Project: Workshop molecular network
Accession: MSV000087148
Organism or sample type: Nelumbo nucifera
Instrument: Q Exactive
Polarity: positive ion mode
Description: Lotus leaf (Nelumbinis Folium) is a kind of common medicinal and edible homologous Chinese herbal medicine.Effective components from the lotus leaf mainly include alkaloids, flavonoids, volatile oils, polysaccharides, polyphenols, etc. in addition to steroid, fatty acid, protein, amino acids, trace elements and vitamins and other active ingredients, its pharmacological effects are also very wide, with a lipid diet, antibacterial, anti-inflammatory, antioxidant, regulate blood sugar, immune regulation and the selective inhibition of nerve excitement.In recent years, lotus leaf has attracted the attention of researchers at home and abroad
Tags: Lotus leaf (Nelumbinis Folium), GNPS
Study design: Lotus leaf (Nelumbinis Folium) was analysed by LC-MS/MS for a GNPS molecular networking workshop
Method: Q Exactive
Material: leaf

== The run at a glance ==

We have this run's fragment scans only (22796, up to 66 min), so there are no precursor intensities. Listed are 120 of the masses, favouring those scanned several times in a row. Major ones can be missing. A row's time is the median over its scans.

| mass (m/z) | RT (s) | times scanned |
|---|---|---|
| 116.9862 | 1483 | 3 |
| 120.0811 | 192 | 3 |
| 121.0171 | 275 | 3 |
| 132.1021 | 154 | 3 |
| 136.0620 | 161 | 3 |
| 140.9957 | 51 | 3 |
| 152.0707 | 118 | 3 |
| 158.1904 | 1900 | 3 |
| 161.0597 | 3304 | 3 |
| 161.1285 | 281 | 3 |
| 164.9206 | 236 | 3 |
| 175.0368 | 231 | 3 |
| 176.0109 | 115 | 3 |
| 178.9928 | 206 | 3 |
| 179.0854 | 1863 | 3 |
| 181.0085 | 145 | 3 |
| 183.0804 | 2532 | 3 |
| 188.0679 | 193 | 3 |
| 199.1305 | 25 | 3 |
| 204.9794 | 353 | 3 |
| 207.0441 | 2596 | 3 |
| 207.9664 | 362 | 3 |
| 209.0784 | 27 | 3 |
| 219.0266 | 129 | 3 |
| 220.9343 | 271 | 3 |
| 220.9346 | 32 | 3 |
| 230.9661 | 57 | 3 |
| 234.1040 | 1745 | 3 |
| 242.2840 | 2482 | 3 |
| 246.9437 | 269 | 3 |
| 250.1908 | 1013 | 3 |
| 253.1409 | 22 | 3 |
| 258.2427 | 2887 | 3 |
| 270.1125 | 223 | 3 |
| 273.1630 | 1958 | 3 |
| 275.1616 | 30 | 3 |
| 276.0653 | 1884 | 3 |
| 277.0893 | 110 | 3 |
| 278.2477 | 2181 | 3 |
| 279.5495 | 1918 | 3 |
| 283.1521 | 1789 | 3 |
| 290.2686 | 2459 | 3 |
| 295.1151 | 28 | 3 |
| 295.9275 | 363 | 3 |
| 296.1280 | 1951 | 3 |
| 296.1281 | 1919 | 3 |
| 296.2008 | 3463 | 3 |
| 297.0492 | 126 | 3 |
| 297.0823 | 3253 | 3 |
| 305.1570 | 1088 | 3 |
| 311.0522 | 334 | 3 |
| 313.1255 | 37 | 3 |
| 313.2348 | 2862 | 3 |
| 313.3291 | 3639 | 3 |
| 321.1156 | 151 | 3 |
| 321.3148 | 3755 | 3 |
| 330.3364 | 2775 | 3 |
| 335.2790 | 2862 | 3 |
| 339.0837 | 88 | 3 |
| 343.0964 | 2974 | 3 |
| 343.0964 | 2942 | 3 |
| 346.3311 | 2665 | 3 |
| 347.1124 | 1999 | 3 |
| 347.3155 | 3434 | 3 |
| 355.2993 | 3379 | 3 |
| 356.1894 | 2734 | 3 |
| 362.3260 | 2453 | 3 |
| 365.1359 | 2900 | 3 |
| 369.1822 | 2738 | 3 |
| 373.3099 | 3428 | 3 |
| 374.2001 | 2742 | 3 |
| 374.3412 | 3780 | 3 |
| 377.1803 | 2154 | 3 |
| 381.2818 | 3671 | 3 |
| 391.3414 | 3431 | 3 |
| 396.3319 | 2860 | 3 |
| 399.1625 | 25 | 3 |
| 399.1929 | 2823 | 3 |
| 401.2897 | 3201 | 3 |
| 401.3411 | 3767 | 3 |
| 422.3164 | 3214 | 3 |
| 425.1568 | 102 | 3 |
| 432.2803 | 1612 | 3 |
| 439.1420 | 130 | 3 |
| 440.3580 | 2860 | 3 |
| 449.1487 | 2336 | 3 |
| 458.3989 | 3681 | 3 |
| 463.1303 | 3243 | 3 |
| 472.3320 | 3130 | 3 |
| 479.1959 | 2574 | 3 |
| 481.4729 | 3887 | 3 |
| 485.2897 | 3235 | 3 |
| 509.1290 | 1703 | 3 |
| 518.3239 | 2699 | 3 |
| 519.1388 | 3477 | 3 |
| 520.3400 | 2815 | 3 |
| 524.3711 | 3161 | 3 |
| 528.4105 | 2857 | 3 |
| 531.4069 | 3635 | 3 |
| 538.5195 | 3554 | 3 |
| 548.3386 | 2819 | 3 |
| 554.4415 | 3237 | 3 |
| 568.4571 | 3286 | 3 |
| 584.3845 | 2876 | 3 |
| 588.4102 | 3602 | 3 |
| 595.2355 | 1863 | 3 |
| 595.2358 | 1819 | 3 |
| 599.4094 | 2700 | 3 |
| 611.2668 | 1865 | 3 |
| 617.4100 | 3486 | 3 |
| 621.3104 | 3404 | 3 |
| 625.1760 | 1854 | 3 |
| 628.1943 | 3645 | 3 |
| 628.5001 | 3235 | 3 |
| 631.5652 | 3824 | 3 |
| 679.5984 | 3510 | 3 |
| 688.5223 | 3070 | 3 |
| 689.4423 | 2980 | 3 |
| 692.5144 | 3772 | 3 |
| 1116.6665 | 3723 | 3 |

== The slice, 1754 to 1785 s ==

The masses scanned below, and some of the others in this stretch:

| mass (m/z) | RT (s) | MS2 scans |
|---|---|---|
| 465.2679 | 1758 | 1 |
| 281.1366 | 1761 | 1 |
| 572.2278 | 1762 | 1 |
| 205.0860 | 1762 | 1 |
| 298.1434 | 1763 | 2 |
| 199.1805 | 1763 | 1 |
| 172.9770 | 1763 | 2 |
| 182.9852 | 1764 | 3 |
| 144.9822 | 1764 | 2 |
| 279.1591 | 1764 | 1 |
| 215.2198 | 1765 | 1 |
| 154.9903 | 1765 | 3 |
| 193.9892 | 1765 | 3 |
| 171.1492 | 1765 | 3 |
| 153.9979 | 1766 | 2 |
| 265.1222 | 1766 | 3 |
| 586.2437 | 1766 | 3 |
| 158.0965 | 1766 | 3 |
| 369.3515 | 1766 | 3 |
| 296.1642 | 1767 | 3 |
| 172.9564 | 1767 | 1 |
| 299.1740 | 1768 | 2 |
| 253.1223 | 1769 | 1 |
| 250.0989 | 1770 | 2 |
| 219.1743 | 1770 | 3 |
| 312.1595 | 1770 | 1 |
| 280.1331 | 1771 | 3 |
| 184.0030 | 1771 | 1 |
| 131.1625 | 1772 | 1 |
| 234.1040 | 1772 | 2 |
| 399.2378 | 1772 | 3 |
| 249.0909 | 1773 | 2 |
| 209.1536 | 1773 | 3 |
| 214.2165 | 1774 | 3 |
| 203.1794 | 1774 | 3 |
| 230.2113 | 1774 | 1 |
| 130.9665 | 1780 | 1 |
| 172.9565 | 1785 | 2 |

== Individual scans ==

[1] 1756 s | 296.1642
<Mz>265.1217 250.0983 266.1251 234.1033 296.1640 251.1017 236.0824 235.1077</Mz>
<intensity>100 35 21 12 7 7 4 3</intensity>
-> Composition C19H22NO2+; not identified further. Likely class: Aporphines.
Annotated peaks: 296.1640: C19H22NO2+ precursor; 265.1217: C18H17O2+ (CH5N lost); 250.0983: C17H14O2+•; 234.1033: C17H14O+•

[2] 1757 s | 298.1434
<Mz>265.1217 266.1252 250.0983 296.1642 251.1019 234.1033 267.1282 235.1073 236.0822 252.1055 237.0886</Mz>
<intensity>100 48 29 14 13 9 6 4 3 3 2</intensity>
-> Composition C18H20NO3+; not identified further.

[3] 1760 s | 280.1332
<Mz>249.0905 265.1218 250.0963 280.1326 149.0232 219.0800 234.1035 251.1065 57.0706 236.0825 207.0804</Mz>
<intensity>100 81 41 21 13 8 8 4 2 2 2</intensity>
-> Composition C18H18NO2+; not identified further.

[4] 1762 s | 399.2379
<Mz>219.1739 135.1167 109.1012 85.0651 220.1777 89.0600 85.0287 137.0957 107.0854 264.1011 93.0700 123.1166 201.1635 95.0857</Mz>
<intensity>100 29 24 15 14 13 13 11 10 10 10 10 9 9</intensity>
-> C21H35O7+; most likely C21H34O7 as [M+H]+. No structure assigned. Likely class: Prenol lipids.
Annotated peaks: 219.1739: C15H23O+; 201.1635: C15H21+; 137.0957: C9H13O+; 135.1167: C10H15+; 123.1166: C9H15+; 109.1012: C8H13+; 107.0854: C8H11+; 95.0857: C7H11+; 93.0700: C7H9+; 89.0600: C4H9O2+; 85.0651: C5H9O+; 85.0287: C4H5O2+

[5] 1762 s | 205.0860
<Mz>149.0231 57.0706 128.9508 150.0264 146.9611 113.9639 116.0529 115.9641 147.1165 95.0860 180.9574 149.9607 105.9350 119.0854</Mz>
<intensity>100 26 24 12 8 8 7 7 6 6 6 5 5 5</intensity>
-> Composition C12H13O3+; not identified further.
Possible structures for C12H14O4 [M+H-H2O]+ (probability): 25% Diethyl phthalate, CCOC(=O)c1ccccc1C(=O)OCC; 10% Monobutyl phthalate, CCCCOC(=O)c1ccccc1C(=O)O; 65% not listed
Annotated peaks: 149.0231: C8H5O3+ (C4H8 lost); 119.0854: C9H11+ (C3H2O3 lost); 57.0706: C4H9+

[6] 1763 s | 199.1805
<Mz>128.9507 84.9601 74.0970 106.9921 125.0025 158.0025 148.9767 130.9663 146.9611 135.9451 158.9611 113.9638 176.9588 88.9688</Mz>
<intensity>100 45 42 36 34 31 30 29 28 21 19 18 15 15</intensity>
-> Ion formula probably C11H23N2O+. This spectrum alone may not be enough to confirm it. Some main peaks are unassigned, so the spectrum may be mixed.

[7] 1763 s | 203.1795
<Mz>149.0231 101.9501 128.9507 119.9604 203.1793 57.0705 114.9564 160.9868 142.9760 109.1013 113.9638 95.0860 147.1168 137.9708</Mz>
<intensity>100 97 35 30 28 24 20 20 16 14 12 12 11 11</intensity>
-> Ion formula probably C15H23+. Some main peaks are unassigned, so the spectrum may be mixed.

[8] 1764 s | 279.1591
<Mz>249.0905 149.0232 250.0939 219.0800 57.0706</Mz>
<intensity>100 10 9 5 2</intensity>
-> C16H23O4+; most likely C16H22O4 as [M+H]+. No structure assigned. Some main peaks are unassigned, so the spectrum may be mixed.

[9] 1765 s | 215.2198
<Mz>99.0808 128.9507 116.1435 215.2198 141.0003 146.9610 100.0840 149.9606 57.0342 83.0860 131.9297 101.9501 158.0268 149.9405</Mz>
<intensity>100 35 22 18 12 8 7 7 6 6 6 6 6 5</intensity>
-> No formula scored well. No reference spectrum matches.

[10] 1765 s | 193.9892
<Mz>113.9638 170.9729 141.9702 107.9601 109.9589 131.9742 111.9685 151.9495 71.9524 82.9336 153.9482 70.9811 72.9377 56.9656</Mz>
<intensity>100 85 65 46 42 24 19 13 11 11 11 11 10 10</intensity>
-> Likely inorganic or metal-containing ion.

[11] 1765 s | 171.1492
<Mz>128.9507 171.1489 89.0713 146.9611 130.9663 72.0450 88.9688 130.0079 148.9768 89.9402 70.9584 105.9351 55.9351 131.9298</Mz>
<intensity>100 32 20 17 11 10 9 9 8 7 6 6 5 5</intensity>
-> Ion formula probably C9H19N2O+. This spectrum alone may not be enough to confirm it. Some main peaks are unassigned, so the spectrum may be mixed.

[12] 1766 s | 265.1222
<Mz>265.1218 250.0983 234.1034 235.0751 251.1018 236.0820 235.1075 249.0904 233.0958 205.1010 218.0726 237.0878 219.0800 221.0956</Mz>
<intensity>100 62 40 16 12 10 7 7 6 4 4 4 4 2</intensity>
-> Composition C18H17O2+; not identified further. May be an in-source fragment.
Annotated peaks: 265.1218: C18H17O2+ precursor; 250.0983: C17H14O2+•; 249.0904: C17H13O2+ (CH4 lost); 235.0751: C16H11O2+ (C2H6 lost); 234.1034: C17H14O+•; 233.0958: C17H13O+ (CH4O lost); 219.0800: C16H11O+ (C2H6O lost); 205.1010: C16H13+ (C2H4O2 lost)

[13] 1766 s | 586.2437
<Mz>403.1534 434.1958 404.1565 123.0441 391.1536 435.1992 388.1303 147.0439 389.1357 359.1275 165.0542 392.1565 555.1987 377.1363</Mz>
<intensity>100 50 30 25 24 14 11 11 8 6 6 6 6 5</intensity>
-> C34H36NO8+; most likely C34H35NO8 as [M+H]+. No structure assigned.
Annotated peaks: 434.1958: C26H28NO5+; 403.1534: C25H23O5+; 391.1536: C24H23O5+; 388.1303: C24H20O5+•; 359.1275: C23H19O4+; 165.0542: C9H9O3+; 147.0439: C9H7O2+; 123.0441: C7H7O2+

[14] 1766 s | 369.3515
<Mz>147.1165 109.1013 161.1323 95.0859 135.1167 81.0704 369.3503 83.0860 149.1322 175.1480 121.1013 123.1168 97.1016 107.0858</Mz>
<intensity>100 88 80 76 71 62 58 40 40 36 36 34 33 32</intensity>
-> Composition C27H45+; not identified further. Likely class: Steroids and steroid derivatives.
Annotated peaks: 369.3503: C27H45+ precursor; 175.1480: C13H19+; 161.1323: C12H17+; 149.1322: C11H17+; 147.1165: C11H15+; 135.1167: C10H15+; 123.1168: C9H15+; 121.1013: C9H13+; 109.1013: C8H13+; 107.0858: C8H11+; 97.1016: C7H13+; 95.0859: C7H11+; 83.0860: C6H11+; 81.0704: C6H9+

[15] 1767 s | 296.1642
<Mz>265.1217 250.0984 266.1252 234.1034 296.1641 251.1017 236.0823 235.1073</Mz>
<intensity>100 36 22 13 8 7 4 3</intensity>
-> Putatively Nuciferine (C19H21NO2, [M+H]+): COc1cc2c3c(c1OC)-c1ccccc1CC3N(C)CC2. (Alkaloids and derivatives > Aporphines).
Annotated peaks: 296.1641: C19H22NO2+ precursor; 265.1217: C18H17O2+ (CH5N lost); 250.0984: C17H14O2+•; 234.1034: C17H14O+•

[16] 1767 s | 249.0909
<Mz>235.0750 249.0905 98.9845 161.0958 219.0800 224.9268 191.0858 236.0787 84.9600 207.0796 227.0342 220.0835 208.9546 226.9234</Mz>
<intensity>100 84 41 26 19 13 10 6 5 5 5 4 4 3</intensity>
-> Composition C17H13O2+; not identified further.
Annotated peaks: 249.0905: C17H13O2+ precursor; 235.0750: C16H11O2+ (CH2 lost); 219.0800: C16H11O+ (CH2O lost); 191.0858: C15H11+ (C2H2O2 lost)

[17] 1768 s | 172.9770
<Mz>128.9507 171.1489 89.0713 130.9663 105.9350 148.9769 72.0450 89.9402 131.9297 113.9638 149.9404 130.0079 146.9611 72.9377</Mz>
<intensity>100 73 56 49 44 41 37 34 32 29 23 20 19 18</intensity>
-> Likely inorganic or metal-containing ion.

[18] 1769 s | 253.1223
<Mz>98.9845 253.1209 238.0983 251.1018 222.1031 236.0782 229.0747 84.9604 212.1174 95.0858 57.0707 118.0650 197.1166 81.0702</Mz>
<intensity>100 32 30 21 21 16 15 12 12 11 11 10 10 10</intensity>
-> Ion formula probably C17H17O2+. Some main peaks are unassigned, so the spectrum may be mixed.

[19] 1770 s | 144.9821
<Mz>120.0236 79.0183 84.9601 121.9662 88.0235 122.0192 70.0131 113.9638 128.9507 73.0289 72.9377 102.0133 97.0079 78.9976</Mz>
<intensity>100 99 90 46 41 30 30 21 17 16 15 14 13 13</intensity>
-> Mass differences fit C2H4O2 to 84.9601. No formula scored well. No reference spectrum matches.

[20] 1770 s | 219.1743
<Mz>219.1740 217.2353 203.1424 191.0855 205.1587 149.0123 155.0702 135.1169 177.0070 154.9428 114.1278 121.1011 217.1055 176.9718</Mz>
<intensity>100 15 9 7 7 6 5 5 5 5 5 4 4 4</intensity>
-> By mass alone: 135.1169 C10H15+, 121.1011 C9H13+. No formula scored well. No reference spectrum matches.

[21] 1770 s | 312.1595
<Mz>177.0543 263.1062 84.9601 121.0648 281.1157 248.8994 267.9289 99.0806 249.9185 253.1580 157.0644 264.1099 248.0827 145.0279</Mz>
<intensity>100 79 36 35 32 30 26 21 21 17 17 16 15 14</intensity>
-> Composition C19H22NO3+; not identified further.
Annotated peaks: 263.1062: C18H15O2+; 248.0827: C17H12O2+•; 177.0543: C10H9O3+; 157.0644: C11H9O+; 145.0279: C9H5O2+; 121.0648: C8H9O+; 99.0806: C6H11O+

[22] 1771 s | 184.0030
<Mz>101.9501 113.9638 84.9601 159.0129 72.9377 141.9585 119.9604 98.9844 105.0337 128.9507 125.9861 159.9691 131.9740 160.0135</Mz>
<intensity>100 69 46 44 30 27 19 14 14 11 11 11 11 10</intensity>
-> Likely inorganic or metal-containing ion.

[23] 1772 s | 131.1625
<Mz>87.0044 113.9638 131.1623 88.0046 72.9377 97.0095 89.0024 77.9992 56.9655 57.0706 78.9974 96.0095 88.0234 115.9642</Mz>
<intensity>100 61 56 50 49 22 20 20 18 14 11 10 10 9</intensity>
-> No formula scored well. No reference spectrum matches.

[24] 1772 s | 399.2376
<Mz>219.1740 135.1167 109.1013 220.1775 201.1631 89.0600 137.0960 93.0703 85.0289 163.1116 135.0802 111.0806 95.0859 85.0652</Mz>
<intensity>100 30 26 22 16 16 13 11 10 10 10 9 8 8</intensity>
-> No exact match. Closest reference: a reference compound, CC1=C(CCC(C)OC2OC(CO)C(O)C(O)C2O)C(C)(C)CC(=O)C1 ([M+H]+ 373.2221), shifted by +26.0157 (+C2H2). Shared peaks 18, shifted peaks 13. So [M+H]+ of C21H34O7. The link is tentative.
Annotated peaks: 219.1740: C15H23O+; 201.1631: C15H21+; 163.1116: C11H15O+; 137.0960: C9H13O+; 135.1167: C10H15+; 135.0802: C9H11O+; 111.0806: C7H11O+; 109.1013: C8H13+; 95.0859: C7H11+; 93.0703: C7H9+; 85.0652: C5H9O+; 85.0289: C4H5O2+

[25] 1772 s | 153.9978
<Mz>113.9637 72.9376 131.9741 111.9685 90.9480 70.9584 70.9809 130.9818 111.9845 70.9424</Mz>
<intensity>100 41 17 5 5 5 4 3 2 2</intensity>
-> Likely inorganic or metal-containing ion.

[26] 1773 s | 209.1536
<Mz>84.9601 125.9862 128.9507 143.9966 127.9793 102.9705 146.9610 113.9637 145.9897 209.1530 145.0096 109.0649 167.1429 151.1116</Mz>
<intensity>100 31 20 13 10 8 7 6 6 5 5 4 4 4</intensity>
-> Ion formula probably C13H21O2+. This spectrum alone may not be enough to confirm it. Some main peaks are unassigned, so the spectrum may be mixed.

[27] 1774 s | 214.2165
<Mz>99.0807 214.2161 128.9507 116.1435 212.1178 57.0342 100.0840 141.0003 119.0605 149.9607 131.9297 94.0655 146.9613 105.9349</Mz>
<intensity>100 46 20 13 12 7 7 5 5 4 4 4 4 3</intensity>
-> Ion formula probably C13H28NO+.
Annotated peaks: 214.2161: C13H28NO+ precursor; 116.1435: C7H18N+ (C6H10O lost); 99.0807: C6H11O+; 57.0342: C3H5O+

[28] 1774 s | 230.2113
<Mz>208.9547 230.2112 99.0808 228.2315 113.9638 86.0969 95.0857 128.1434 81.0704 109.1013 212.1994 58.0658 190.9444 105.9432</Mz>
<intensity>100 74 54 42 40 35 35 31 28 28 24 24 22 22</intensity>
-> Composition C13H28NO2+; not identified further.

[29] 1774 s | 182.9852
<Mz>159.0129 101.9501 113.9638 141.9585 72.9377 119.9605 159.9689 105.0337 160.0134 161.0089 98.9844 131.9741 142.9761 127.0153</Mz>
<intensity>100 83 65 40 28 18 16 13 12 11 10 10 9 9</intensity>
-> Likely inorganic or metal-containing ion.

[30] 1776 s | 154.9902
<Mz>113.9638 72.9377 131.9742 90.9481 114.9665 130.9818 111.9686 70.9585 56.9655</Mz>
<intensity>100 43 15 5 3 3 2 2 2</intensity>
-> Likely inorganic or metal-containing ion.

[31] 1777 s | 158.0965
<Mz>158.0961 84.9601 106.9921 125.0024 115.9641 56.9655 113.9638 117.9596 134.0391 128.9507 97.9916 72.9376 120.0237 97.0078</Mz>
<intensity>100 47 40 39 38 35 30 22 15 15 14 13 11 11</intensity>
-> No formula scored well. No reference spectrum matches.

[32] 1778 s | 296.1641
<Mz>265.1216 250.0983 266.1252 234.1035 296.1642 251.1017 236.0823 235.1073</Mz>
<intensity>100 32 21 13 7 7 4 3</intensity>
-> Composition C19H22NO2+; not identified further. Likely class: Aporphines.
Annotated peaks: 296.1642: C19H22NO2+ precursor; 265.1216: C18H17O2+ (CH5N lost); 250.0983: C17H14O2+•; 234.1035: C17H14O+•

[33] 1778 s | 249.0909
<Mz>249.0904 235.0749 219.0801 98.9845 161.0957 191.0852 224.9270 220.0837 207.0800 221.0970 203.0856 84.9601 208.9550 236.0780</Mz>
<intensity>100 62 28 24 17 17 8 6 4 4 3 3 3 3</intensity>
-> Composition C17H13O2+; not identified further.
Annotated peaks: 249.0904: C17H13O2+ precursor; 235.0749: C16H11O2+ (CH2 lost); 221.0970: C16H13O+ (CO lost); 219.0801: C16H11O+ (CH2O lost); 207.0800: C15H11O+ (C2H2O lost); 203.0856: C16H11+ (CH2O2 lost); 191.0852: C15H11+ (C2H2O2 lost)

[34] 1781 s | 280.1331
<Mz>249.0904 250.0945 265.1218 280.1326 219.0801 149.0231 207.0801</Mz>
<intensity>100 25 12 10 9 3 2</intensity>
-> Composition C18H18NO2+; not identified further. Likely class: Aporphines.
Annotated peaks: 280.1326: C18H18NO2+ precursor; 249.0904: C17H13O2+ (CH5N lost); 219.0801: C16H11O+ (C2H7NO lost)

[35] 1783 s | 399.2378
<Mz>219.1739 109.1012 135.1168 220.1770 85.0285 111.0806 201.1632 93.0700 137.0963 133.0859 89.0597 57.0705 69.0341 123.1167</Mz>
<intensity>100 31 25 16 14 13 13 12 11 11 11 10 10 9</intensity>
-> C21H35O7+; most likely C21H34O7 as [M+H]+. No structure assigned. Likely class: Prenol lipids.
Annotated peaks: 219.1739: C15H23O+; 201.1632: C15H21+; 137.0963: C9H13O+; 135.1168: C10H15+; 133.0859: C6H13O3+; 123.1167: C9H15+; 111.0806: C7H11O+; 109.1012: C8H13+; 93.0700: C7H9+; 89.0597: C4H9O2+; 85.0285: C4H5O2+; 69.0341: C4H5O+; 57.0705: C4H9+

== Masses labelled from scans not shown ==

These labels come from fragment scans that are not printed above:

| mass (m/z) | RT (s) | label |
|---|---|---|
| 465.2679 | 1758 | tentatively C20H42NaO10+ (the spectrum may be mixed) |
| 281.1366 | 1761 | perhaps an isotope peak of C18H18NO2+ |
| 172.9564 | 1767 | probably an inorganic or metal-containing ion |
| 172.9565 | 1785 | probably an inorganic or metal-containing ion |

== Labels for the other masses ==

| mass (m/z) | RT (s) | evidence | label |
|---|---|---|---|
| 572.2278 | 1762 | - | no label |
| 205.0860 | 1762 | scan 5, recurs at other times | C12H13O3+ (perhaps background, or a peak's tail) |
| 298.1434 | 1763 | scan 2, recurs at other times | probably C18H20NO3+ (perhaps background, or a peak's tail) |
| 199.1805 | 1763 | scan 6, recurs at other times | tentatively C11H23N2O+ (the spectrum may be mixed) (perhaps background, or a peak's tail) |
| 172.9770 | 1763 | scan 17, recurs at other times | probably an inorganic or metal-containing ion (perhaps background, or a peak's tail) |
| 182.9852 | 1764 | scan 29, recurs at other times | probably an inorganic or metal-containing ion (perhaps background, or a peak's tail) |
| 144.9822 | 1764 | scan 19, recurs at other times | no label (perhaps background, or a peak's tail) |
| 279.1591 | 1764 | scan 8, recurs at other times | probably C16H22O4 [M+H]+ (the spectrum may be mixed) (perhaps background, or a peak's tail) |
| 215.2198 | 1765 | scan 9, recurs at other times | no label (perhaps background, or a peak's tail) |
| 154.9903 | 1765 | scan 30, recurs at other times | probably an inorganic or metal-containing ion (perhaps background, or a peak's tail) |
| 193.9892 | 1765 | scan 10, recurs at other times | probably an inorganic or metal-containing ion (perhaps background, or a peak's tail) |
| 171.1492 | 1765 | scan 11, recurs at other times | tentatively C9H19N2O+ (the spectrum may be mixed) (perhaps background, or a peak's tail) |
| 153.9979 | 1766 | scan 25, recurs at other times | probably an inorganic or metal-containing ion (perhaps background, or a peak's tail) |
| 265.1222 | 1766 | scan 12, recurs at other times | C18H17O2+ (perhaps background, or a peak's tail) |
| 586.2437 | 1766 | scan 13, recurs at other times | probably C34H35NO8 [M+H]+ (perhaps background, or a peak's tail) |
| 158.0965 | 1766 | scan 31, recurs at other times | no label (perhaps background, or a peak's tail) |
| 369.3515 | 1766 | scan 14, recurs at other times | C27H45+ (perhaps background, or a peak's tail) |
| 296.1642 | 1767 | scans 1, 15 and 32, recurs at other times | putatively Nuciferine, C19H21NO2 [M+H]+ (perhaps background, or a peak's tail) |
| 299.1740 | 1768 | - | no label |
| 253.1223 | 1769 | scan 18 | tentatively C17H17O2+ (the spectrum may be mixed) |
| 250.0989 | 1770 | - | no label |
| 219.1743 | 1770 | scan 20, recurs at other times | no label (perhaps background, or a peak's tail) |
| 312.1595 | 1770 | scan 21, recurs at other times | C19H22NO3+ (perhaps background, or a peak's tail) |
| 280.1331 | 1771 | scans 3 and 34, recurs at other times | probably C18H18NO2+ (perhaps background, or a peak's tail) |
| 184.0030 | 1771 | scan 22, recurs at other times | probably an inorganic or metal-containing ion (perhaps background, or a peak's tail) |
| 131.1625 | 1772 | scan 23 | no label |
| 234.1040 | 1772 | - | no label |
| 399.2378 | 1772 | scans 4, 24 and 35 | probably C21H34O7 [M+H]+ |
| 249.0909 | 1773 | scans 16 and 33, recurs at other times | C17H13O2+ (perhaps background, or a peak's tail) |
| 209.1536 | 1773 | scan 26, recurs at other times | tentatively C13H21O2+ (the spectrum may be mixed) (perhaps background, or a peak's tail) |
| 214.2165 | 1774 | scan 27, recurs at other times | tentatively C13H28NO+ (perhaps background, or a peak's tail) |
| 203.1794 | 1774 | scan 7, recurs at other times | tentatively C15H23+ (the spectrum may be mixed) (perhaps background, or a peak's tail) |
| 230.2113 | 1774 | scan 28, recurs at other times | probably C13H28NO2+ (perhaps background, or a peak's tail) |
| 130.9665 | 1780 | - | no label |